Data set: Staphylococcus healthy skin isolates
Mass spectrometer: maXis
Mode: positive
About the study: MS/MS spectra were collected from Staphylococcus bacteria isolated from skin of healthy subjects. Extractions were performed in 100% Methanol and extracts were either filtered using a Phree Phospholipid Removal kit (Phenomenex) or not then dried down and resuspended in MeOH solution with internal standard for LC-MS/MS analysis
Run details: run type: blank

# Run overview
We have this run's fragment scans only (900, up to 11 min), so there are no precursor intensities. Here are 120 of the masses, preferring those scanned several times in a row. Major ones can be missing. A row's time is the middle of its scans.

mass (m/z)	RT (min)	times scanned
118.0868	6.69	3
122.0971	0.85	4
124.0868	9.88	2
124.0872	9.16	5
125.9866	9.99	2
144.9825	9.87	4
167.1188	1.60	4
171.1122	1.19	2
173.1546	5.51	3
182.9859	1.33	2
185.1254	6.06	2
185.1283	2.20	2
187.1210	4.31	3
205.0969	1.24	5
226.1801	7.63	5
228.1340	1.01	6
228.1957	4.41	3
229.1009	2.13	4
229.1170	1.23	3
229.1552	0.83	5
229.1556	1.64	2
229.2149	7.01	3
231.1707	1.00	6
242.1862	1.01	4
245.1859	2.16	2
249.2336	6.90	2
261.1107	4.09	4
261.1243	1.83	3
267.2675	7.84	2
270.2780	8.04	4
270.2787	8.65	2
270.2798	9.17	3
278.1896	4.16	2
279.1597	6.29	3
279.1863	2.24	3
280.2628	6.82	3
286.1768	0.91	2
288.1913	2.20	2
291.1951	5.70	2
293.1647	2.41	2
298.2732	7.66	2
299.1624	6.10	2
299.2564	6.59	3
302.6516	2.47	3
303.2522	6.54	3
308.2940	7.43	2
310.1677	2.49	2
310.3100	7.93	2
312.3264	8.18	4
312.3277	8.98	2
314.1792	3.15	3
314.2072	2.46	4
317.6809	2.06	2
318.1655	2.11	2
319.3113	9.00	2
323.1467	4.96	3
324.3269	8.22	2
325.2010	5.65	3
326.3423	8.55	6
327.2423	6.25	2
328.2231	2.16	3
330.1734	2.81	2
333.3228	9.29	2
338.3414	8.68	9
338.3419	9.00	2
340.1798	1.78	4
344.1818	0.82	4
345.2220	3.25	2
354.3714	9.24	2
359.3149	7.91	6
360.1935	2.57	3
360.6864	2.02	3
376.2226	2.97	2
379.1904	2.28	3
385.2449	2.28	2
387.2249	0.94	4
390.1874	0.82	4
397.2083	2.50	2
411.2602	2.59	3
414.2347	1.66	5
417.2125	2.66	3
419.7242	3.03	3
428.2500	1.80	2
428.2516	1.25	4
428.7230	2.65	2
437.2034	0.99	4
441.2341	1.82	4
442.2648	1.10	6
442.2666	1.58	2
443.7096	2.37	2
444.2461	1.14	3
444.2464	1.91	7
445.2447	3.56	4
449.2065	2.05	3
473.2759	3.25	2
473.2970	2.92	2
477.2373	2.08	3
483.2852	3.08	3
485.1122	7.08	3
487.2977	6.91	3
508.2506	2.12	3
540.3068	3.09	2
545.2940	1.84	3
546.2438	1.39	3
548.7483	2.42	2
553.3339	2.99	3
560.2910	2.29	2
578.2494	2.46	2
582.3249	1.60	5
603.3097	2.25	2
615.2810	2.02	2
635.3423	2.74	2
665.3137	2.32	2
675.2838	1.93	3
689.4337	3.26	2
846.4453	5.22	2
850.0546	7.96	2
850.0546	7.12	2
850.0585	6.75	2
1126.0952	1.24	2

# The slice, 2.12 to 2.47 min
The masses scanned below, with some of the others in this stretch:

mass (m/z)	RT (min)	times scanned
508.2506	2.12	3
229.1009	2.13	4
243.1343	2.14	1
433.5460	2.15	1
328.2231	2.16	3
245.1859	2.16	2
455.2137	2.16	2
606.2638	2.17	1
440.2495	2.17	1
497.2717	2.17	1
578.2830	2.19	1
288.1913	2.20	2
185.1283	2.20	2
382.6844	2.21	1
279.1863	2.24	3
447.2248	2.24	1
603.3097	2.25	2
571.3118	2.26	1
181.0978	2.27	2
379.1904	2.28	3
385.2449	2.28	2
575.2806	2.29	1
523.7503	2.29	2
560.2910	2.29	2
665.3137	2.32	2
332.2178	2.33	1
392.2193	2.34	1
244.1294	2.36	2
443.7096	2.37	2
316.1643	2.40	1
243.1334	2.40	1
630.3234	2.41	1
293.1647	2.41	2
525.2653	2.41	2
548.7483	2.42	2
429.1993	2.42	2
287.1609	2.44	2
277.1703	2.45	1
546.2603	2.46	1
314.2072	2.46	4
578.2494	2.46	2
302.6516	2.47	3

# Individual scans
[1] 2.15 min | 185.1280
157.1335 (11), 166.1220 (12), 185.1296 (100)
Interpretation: Ion formula probably C9H17N2O2+. This ion alone may not settle the call.

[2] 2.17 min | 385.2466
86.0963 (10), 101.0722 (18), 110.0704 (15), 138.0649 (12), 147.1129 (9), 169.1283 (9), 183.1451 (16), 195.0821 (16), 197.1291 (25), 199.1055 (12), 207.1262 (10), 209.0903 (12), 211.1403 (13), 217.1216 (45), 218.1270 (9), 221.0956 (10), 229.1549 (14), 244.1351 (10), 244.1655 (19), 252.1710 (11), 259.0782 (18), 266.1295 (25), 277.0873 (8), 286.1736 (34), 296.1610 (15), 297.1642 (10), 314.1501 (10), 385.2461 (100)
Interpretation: Likely formula C18H32N4O5 ([M+H]+, ion C18H33N4O5+). Estimated probability 0.88. Class: Polypeptides. A better scan would help confirm this.
Assigned peaks:
86.0963 = C5H12N+
101.0722 = C4H9N2O+
110.0704 = C5H8N3+
138.0649 = C6H8N3O+
147.1129 = C6H15N2O2+
195.0821 = C14H11O+
197.1291 = C10H17N2O2+
209.0903 = C10H13N2O3+
211.1403 = C6H19N4O4+
229.1549 = C11H21N2O3+
244.1351 = C15H18NO2+
244.1655 = C11H22N3O3+
252.1710 = C13H22N3O2+
286.1736 = C13H24N3O4+
296.1610 = C14H22N3O4+
385.2461 = C18H33N4O5+ (precursor)

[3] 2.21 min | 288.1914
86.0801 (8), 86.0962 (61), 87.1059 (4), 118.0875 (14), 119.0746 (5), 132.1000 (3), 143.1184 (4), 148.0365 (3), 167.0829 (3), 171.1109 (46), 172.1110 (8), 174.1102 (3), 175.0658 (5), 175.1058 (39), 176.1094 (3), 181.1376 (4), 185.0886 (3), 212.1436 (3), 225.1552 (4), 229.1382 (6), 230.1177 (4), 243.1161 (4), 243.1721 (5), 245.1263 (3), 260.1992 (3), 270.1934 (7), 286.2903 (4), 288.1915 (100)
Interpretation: Ion formula probably C13H26N3O4+. Estimated probability 0.60.
Assigned peaks:
86.0962 = C5H12N+
118.0875 = C5H12NO2+
132.1000 = C6H14NO2+
143.1184 = C7H15N2O+
148.0365 = C3H6N3O4+
171.1109 = C8H15N2O2+
172.1110 = C12H14N+
174.1102 = C8H16NO3+
175.1058 = C7H15N2O3+
243.1721 = C12H23N2O3+
260.1992 = C12H26N3O3+
288.1915 = C13H26N3O4+ (precursor)
Structure candidates for C13H25N3O4 [M+H]+, most likely first:
Ile-Gly-Val, CCC(C)C(N)C(=O)NCC(=O)NC(C(=O)O)C(C)C, p=0.18
Leu-Gly-Val, CC(C)CC(N)C(=O)NCC(=O)NC(C(=O)O)C(C)C, p=0.13
Gly-Leu-Val, CC(C)CC(NC(=O)CN)C(=O)NC(C(=O)O)C(C)C, p=0.03
none of these, p=0.66

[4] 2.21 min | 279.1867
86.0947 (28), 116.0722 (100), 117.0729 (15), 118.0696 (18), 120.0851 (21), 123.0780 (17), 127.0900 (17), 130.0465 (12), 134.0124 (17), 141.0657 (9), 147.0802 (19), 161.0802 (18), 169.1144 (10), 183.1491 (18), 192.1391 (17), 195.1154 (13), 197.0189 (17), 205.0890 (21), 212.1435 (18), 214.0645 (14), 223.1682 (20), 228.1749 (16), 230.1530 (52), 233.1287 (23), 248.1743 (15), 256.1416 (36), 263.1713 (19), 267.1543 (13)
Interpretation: Low-mass fragments fit 116.0722 C5H10NO2+, 86.0947 C5H12N+.

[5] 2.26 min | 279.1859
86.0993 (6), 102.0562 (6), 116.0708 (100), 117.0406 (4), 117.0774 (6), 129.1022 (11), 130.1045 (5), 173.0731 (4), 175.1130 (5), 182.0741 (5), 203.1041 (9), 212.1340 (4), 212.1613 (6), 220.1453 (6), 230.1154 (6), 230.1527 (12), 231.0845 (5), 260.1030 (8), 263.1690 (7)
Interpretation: Low-mass fragments fit 116.0708 C5H10NO2+, 102.0562 C4H8NO2+.

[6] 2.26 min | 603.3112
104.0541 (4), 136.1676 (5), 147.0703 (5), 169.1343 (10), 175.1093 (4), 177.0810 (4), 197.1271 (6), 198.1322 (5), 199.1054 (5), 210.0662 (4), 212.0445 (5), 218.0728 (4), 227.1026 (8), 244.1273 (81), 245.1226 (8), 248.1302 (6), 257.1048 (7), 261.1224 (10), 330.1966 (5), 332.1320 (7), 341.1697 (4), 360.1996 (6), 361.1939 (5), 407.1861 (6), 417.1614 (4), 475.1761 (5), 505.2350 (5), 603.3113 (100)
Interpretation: Tentatively CC(C)C(N)C(=O)N1CCCC1C(=O)NC(Cc1ccc(O)cc1)C(=O)N1CCCC1C(=O)NC(CCC(N)=O)C(=O)O or a related isomer (C29H42N6O8, [M+H]+). Estimated probability 0.68. Class: Polypeptides. A better scan would help confirm this.
Assigned peaks:
169.1343 = C9H17N2O+
175.1093 = C7H15N2O3+
197.1271 = C10H17N2O2+
210.0662 = C12H8N3O+
212.0445 = C11H6N3O2+
261.1224 = C14H17N2O3+
417.1614 = C21H25N2O7+
475.1761 = C22H27N4O8+
505.2350 = C23H33N6O7+
603.3113 = C29H43N6O8+ (precursor)

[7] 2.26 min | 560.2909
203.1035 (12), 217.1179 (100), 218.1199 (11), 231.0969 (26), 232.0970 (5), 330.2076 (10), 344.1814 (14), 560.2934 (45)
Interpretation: Likely formula C24H41N5O10 ([M+H]+, ion C24H42N5O10+). Estimated probability 0.96. Class: Polypeptides.
Assigned peaks:
203.1035 = C8H15N2O4+
217.1179 = C9H17N2O4+
231.0969 = C9H15N2O5+
232.0970 = C13H14NO3+
330.2076 = C20H28NO3+
344.1814 = C15H26N3O6+
560.2934 = C24H42N5O10+ (precursor)
Structure candidates for C24H41N5O10 [M+H]+, most likely first:
CCC(C)C(NC(=O)C(CCC(=O)O)NC(=O)C(N)C(C)O)C(=O)N1CCCC1C(=O)NC(C(=O)O)C(C)O (in silico), p=0.12
CC(C)CC(NC(=O)C(CCC(=O)O)NC(=O)C(N)C(C)O)C(=O)N1CCCC1C(=O)NC(C(=O)O)C(C)O (in silico), p=0.07
none of these, p=0.81

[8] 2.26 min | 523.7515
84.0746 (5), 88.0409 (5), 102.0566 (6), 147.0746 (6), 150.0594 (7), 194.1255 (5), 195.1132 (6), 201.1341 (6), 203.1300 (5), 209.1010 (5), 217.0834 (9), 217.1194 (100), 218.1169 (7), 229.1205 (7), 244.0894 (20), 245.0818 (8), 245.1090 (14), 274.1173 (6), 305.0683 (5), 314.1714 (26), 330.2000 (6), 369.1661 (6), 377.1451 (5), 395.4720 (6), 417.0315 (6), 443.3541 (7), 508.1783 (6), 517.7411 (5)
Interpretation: Low-mass fragments fit 147.0746 C5H11N2O3+, 102.0566 C4H8NO2+, 88.0409 C3H6NO2+.

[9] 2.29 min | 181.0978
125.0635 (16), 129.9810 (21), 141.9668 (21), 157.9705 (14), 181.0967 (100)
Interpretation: Ion formula probably C9H13N2O2+. A better scan would help confirm this.

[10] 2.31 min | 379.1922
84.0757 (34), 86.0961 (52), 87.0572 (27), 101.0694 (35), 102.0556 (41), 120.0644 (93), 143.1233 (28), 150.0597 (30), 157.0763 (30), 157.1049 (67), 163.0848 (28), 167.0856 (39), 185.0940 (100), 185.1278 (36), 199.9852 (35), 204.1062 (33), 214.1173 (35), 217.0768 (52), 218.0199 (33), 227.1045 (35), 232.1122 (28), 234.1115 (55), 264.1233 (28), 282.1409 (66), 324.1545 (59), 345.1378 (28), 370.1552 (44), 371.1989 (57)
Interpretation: Low-mass fragments fit 120.0644 C4H10NO3+, 102.0556 C4H8NO2+, 101.0694 C4H9N2O+, 86.0961 C5H12N+.

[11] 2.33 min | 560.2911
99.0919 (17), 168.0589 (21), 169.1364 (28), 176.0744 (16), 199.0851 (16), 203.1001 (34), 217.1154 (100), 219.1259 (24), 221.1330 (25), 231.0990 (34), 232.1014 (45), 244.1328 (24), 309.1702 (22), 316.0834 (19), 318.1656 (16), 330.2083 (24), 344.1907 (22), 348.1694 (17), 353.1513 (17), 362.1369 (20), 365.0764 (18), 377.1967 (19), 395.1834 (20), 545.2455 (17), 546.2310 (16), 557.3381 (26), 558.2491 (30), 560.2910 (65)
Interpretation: Likely formula C24H41N5O10 ([M+H]+, ion C24H42N5O10+). Estimated probability 0.92. Class: Polypeptides. A better scan would help confirm this.
Assigned peaks:
99.0919 = C5H11N2+
199.0851 = C12H11N2O+
221.1330 = C17H17+
232.1014 = C7H14N5O4+
244.1328 = C15H18NO2+
309.1702 = C17H25O5+
318.1656 = C13H24N3O6+
348.1694 = C9H26N5O9+
353.1513 = C13H25N2O9+
377.1967 = C21H29O6+
560.2910 = C24H42N5O10+ (precursor)
Structure candidates for C24H41N5O10 [M+H]+, most likely first:
CCC(C)C(NC(=O)C(CCC(=O)O)NC(=O)C(N)C(C)O)C(=O)N1CCCC1C(=O)NC(C(=O)O)C(C)O (in silico), p=0.11
CC(C)CC(NC(=O)C(CCC(=O)O)NC(=O)C(N)C(C)O)C(=O)N1CCCC1C(=O)NC(C(=O)O)C(C)O (in silico), p=0.07
none of these, p=0.82

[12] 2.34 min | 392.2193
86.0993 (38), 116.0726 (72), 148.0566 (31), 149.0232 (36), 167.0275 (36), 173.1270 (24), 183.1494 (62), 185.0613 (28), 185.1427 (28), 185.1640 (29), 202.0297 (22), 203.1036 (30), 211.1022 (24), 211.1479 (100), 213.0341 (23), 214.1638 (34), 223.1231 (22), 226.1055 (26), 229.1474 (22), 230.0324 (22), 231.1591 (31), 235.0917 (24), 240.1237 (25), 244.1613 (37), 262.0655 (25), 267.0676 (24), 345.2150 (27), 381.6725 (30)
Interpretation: Ion formula probably C20H30N3O5+. A better scan would help confirm this.

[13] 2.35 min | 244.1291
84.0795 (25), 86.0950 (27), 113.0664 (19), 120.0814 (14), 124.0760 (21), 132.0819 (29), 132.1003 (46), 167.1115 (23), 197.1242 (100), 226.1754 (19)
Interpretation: Ion formula probably C10H18N3O4+. A better scan would help confirm this. Estimated probability 0.75.
Assigned peaks:
84.0795 = C5H10N+
86.0950 = C5H12N+
120.0814 = C8H10N+
124.0760 = C7H10NO+
132.0819 = C9H10N+
132.1003 = C6H14NO2+

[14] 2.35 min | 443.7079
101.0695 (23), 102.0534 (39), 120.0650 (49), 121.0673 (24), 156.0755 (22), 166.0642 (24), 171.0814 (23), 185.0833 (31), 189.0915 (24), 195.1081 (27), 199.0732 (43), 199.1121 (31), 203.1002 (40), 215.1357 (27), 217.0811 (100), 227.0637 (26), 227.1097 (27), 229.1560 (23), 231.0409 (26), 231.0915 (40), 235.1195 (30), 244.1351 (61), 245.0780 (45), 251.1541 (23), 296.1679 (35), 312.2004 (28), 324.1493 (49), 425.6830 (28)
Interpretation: Low-mass fragments fit 120.0650 C4H10NO3+, 102.0534 C4H8NO2+, 101.0695 C4H9N2O+.

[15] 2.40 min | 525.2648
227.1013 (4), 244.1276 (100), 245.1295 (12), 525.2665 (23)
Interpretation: Composition C23H37N6O8+; not identified further. Estimated probability 0.93. Class: Polypeptides.

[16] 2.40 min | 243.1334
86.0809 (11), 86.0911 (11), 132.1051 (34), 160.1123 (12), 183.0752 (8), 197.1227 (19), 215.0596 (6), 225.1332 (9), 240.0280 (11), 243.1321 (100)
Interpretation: Ion formula probably C11H19N2O4+.

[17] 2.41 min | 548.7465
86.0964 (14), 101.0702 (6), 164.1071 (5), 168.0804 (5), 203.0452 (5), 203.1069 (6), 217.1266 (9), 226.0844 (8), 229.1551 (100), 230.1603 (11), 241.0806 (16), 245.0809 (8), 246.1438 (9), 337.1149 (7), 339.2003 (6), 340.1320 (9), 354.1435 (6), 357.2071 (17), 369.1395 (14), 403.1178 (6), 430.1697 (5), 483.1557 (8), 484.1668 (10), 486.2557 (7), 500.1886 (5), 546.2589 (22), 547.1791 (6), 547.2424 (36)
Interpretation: Low-mass fragments fit 101.0702 C4H9N2O+, 86.0964 C5H12N+.

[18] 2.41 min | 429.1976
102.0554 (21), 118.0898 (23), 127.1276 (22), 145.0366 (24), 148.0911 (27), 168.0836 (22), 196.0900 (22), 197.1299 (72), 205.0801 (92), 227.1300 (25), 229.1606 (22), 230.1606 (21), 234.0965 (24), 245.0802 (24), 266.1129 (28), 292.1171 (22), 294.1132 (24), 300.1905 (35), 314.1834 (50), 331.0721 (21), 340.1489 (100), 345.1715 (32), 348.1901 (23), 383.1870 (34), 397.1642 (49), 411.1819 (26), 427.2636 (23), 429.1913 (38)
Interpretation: Low-mass fragments fit 102.0554 C4H8NO2+.

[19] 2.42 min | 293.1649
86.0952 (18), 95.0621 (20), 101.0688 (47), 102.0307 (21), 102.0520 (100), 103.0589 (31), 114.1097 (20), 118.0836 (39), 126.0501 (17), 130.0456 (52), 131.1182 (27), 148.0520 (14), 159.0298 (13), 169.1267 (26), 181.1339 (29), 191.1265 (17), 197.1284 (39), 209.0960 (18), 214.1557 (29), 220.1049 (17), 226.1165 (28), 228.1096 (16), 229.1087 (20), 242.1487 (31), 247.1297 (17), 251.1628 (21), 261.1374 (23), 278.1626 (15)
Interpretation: Losses from the precursor: CH4O to 261.1374. Low-mass fragments fit 95.0621 C5H7N2+, 86.0952 C5H12N+.

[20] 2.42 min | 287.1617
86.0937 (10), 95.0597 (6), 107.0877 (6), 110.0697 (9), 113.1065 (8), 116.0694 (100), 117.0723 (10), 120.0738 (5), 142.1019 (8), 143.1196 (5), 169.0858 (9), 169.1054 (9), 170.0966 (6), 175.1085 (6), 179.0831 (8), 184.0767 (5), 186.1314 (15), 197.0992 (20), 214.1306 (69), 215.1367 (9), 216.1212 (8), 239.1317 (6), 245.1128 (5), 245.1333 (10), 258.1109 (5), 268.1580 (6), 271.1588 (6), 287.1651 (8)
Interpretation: Low-mass fragments fit 143.1196 C7H15N2O+, 116.0694 C5H10NO2+, 113.1065 C6H13N2+.

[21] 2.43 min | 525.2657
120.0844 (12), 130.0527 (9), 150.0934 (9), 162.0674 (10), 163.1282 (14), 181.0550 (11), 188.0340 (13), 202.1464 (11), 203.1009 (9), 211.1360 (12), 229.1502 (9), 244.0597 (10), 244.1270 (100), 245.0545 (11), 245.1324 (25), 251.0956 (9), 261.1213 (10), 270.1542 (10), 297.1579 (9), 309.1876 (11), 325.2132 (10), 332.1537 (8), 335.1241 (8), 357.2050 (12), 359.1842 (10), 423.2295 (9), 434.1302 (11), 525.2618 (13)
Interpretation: Likely formula C23H36N6O8 ([M+H]+, ion C23H37N6O8+). A better scan would help confirm this. Estimated probability 0.84.
Assigned peaks:
188.0340 = C10H6NO3+
251.0956 = C7H15N4O6+
332.1537 = C12H22N5O6+
525.2618 = C23H37N6O8+ (precursor)

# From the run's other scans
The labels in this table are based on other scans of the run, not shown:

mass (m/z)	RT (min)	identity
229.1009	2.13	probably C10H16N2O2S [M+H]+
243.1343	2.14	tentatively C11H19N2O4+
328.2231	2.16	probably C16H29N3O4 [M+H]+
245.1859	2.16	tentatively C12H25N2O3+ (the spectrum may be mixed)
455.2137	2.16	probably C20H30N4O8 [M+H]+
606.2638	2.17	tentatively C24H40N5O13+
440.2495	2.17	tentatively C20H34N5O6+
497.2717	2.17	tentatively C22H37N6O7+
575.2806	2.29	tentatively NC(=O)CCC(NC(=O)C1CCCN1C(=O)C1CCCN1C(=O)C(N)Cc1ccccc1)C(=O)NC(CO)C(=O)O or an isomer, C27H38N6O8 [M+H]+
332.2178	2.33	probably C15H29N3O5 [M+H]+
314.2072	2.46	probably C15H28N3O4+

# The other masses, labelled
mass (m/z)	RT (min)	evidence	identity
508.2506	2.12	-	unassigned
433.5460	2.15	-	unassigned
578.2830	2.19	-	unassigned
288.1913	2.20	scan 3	tentatively C13H26N3O4+
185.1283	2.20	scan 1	tentatively C9H17N2O2+
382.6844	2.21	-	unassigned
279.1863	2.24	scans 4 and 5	unassigned
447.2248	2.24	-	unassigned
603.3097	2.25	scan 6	tentatively CC(C)C(N)C(=O)N1CCCC1C(=O)NC(Cc1ccc(O)cc1)C(=O)N1CCCC1C(=O)NC(CCC(N)=O)C(=O)O or an isomer, C29H42N6O8 [M+H]+
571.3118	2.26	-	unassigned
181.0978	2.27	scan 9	tentatively C9H13N2O2+
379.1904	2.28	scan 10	unassigned
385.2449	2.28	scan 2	probably C18H32N4O5 [M+H]+
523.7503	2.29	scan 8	unassigned
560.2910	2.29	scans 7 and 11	probably C24H41N5O10 [M+H]+
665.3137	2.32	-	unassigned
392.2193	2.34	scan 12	tentatively C20H30N3O5+
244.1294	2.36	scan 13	tentatively C10H18N3O4+
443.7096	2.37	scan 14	unassigned
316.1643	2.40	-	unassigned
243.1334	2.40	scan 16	tentatively C11H19N2O4+
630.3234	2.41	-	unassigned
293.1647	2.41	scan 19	unassigned
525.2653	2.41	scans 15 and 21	probably C23H36N6O8 [M+H]+
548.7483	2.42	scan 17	unassigned
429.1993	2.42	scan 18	unassigned
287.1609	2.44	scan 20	unassigned
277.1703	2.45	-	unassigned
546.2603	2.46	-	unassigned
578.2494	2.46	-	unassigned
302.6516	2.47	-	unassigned